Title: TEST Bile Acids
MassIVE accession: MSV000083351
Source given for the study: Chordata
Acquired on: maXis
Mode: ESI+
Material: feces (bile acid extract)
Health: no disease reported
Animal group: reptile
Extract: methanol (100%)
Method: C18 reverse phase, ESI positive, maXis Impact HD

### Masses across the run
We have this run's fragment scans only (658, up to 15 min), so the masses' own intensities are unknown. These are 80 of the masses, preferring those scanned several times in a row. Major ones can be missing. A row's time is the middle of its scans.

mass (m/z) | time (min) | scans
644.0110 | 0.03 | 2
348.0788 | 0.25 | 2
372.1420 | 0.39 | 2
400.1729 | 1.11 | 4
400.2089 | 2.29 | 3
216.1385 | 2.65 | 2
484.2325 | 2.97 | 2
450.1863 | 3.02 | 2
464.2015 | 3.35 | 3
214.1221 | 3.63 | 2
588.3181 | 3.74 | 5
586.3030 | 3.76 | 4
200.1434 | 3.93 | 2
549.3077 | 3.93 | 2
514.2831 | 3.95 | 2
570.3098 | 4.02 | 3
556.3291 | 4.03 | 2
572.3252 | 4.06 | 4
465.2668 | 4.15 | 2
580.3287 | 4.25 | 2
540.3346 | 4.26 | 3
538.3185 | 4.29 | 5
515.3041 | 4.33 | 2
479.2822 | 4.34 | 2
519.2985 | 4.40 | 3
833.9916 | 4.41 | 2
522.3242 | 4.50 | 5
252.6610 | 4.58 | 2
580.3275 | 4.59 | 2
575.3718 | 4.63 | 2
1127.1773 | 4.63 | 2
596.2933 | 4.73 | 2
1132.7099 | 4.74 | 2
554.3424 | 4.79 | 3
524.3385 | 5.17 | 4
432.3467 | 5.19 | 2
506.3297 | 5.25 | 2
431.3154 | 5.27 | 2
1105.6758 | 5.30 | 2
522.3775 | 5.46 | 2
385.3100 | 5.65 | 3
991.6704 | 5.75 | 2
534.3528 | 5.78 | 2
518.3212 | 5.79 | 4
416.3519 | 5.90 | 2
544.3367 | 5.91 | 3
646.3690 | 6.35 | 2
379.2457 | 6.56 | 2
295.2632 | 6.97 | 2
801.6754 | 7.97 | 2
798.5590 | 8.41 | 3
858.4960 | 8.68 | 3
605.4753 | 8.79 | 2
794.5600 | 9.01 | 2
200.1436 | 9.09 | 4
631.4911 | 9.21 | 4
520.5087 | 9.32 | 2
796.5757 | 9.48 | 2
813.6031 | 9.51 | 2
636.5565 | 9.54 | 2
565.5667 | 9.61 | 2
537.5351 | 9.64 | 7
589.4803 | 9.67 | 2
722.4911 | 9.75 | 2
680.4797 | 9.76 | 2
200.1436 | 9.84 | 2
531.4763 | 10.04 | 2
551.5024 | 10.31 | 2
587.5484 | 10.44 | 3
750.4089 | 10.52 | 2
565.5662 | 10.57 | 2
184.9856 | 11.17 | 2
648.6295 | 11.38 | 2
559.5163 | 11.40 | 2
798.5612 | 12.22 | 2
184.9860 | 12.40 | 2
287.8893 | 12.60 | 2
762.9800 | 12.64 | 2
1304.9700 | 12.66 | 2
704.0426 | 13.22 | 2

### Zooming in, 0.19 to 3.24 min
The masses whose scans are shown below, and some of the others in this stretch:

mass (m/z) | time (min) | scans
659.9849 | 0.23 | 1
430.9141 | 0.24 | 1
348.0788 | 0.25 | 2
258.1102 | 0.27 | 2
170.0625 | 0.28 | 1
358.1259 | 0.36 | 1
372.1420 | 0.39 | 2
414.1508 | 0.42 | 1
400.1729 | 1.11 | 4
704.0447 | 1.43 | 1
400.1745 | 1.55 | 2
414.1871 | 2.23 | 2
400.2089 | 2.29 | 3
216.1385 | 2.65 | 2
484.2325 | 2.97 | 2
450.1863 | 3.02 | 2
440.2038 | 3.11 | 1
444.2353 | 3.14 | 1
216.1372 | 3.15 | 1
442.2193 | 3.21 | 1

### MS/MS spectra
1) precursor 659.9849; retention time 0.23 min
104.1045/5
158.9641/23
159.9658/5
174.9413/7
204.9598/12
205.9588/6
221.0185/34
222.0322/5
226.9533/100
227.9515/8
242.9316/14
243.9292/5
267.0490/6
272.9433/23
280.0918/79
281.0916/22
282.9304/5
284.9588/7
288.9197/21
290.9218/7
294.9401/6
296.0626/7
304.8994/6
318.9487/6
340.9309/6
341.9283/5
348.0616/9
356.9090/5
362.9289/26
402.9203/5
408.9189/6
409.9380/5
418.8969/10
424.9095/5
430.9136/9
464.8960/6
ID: Likely inorganic or metal-containing ion. Confidence 0.65.

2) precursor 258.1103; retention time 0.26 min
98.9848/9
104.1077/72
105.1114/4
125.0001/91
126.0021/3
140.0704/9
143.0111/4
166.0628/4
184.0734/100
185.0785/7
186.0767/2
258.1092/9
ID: Putatively Glycero-3-phosphocholine (C8H20NO6P, [M+H]+): C[N+](C)(C)CCOP(=O)([O-])OCC(O)CO.
Peak assignments: 98.9848: H4O4P+; 104.1077: C5H14NO+ choline; 125.0001: C2H6O4P+; 166.0628: C5H13NO3P+ (*P(=O)([O-])OCC[N+](C)(C)C); 258.1092: C8H21NO6P+ (precursor)

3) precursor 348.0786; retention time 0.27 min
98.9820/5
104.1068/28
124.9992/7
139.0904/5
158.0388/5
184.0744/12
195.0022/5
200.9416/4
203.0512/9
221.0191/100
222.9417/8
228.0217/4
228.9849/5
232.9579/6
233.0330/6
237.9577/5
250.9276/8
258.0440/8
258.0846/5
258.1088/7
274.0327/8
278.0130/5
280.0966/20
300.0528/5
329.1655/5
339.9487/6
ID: Fragments with one fitting formula: 104.1068 C5H14NO+. Possible markers: 104.1068 (choline). Formula: undetermined. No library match.

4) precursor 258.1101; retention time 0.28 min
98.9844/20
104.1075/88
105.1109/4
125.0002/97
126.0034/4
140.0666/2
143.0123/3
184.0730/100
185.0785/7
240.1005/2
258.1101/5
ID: [M+H]+ of Glycero-3-phosphocholine (C8H20NO6P); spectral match. C[N+](C)(C)CCOP(=O)([O-])OCC(O)CO.
Peak assignments: 98.9844: H4O4P+; 104.1075: C5H14NO+ choline; 125.0002: C2H6O4P+; 258.1101: C8H21NO6P+ (precursor)

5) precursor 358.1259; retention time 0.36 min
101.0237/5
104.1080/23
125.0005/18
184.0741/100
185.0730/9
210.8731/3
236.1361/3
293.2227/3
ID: Likely formula C12H24NO9P ([M+H]+, ion C12H25NO9P+). Confidence 0.97.
Peak assignments: 101.0237: C4H5O3+; 104.1080: C5H14NO+; 125.0005: C2H6O4P+

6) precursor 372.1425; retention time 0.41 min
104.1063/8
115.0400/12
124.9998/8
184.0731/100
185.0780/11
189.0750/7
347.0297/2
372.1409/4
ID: Likely formula C13H26NO9P ([M+H]+, ion C13H27NO9P+). Confidence 0.93.
Peak assignments: 104.1063: C5H14NO+; 115.0400: C5H7O3+; 124.9998: C2H6O4P+; 189.0750: C8H13O5+; 372.1409: C13H27NO9P+ (precursor)

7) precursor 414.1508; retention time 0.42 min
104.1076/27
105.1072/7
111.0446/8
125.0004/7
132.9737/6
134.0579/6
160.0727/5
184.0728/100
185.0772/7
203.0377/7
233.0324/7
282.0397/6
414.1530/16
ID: Ion formula probably C15H29NO10P+. Confidence 0.76. Likely class: Glycerophospholipids.
Peak assignments: 104.1076: C5H14NO+; 111.0446: C6H7O2+; 125.0004: C2H6O4P+; 414.1530: C15H29NO10P+ (precursor)

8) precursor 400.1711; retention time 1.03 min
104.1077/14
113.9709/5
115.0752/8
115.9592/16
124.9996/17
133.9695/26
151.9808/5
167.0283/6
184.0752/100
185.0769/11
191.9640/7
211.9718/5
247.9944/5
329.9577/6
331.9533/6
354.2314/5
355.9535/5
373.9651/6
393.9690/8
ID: Fragments with one fitting formula: 115.0752 C6H11O2+, 104.1077 C5H14NO+. Formula: undetermined. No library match.

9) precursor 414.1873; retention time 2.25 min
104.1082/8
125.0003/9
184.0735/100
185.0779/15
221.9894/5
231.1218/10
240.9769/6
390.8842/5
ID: A weak lead: LPC 8:1;O2, C16H32NO9P, [M+H]+. Confidence 0.81.
Peak assignments: 125.0003: C2H6O4P+

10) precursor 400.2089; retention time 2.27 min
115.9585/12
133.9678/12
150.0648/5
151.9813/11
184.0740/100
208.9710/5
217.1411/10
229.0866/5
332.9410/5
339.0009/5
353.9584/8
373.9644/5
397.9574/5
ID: Ion formula probably C16H35NO8P+. Confidence 0.63.

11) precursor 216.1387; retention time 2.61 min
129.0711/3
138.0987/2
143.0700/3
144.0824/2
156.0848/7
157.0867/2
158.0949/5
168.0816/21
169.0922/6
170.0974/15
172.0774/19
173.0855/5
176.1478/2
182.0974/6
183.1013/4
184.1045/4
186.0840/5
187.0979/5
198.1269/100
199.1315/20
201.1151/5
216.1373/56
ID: Likely formula C14H17NO ([M+H]+, ion C14H18NO+). Confidence 0.91.
Peak assignments: 168.0816: C12H10N+; 170.0974: C12H12N+ (C2H6O lost); 182.0974: C13H12N+; 198.1269: C14H16N+ (H2O lost); 216.1373: C14H18NO+ (precursor)

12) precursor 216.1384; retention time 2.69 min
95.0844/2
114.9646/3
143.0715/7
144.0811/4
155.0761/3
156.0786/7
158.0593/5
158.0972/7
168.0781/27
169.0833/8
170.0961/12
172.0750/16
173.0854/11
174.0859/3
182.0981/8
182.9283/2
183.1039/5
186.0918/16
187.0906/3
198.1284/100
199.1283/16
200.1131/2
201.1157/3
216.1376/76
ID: Likely formula C14H17NO ([M+H]+, ion C14H18NO+). Confidence 0.90.
Peak assignments: 144.0811: C10H10N+ (C4H8O lost); 158.0593: C10H8NO+ (C4H10 lost); 158.0972: C11H12N+ (C3H6O lost); 170.0961: C12H12N+ (C2H6O lost); 172.0750: C11H10NO+ (C3H8 lost); 186.0918: C12H12NO+ (C2H6 lost); 198.1284: C14H16N+ (H2O lost); 216.1376: C14H18NO+ (precursor)

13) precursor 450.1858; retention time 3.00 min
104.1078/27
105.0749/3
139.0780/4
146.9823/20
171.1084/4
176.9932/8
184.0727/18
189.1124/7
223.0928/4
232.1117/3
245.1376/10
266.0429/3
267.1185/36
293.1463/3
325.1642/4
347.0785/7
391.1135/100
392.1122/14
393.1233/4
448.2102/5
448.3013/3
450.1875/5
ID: Probably LPC 9:1;O2, C17H34NO9P, as [M+Na]+. Confidence 0.89.
Peak assignments: 104.1078: C5H14NO+; 146.9823: C2H5NaO4P+; 176.9932: C3H7NaO5P+; 189.1124: C9H17O4+; 391.1135: C14H25NaO9P+ (C3H9N lost); 450.1875: C17H34NNaO9P+ (precursor)

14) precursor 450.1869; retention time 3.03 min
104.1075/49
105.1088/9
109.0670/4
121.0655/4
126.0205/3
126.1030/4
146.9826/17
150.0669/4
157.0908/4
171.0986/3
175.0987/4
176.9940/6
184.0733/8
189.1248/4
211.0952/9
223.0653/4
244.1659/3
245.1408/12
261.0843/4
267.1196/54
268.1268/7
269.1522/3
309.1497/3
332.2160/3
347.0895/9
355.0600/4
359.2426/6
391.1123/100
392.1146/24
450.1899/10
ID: Probably LPC 9:1;O2, C17H34NO9P, as [M+Na]+. Confidence 0.87.
Peak assignments: 104.1075: C5H14NO+; 146.9826: C2H5NaO4P+; 211.0952: C9H16NaO4+; 245.1408: C15H19NO2+•; 267.1196: C12H20NaO5+; 391.1123: C14H25NaO9P+ (C3H9N lost); 450.1899: C17H34NNaO9P+ (precursor)

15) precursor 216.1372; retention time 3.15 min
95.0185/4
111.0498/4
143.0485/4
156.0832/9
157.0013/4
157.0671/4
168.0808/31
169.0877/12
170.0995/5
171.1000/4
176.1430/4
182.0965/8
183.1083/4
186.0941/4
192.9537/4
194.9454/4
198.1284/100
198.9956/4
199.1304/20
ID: Likely formula C14H17NO ([M+H]+, ion C14H18NO+). Confidence 0.92.
Peak assignments: 168.0808: C12H10N+; 182.0965: C13H12N+; 198.1284: C14H16N+ (H2O lost)

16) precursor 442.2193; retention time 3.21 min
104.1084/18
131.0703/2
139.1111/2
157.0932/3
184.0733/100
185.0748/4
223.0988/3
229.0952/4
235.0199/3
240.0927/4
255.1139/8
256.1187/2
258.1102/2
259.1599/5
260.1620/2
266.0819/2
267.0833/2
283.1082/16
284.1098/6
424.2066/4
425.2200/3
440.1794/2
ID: A weak lead: LPC 10:1;O2, C18H36NO9P, [M+H]+. Another ion of the same compound would help confirm this. Confidence 0.87.

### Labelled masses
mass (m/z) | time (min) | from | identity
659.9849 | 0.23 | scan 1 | probably an inorganic or metal-containing ion
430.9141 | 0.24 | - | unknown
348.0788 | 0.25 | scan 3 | unknown
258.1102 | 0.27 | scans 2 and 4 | putatively Glycero-3-phosphocholine, C8H20NO6P [M+H]+
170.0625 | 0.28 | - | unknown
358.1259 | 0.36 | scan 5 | probably C12H24NO9P [M+H]+
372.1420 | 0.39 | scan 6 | probably C13H26NO9P [M+H]+
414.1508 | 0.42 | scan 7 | tentatively C15H29NO10P+
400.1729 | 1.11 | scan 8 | unknown
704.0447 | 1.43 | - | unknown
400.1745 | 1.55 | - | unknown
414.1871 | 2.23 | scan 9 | tentatively LPC 8:1;O2, C16H32NO9P [M+H]+
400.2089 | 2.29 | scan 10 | tentatively C16H35NO8P+
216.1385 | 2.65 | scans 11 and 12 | probably C14H17NO [M+H]+
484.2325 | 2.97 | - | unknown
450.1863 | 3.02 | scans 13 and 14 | likely LPC 9:1;O2, C17H34NO9P [M+Na]+
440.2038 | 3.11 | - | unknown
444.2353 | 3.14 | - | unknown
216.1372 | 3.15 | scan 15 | probably C14H17NO [M+H]+
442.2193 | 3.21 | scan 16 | tentatively LPC 10:1;O2, C18H36NO9P [M+H]+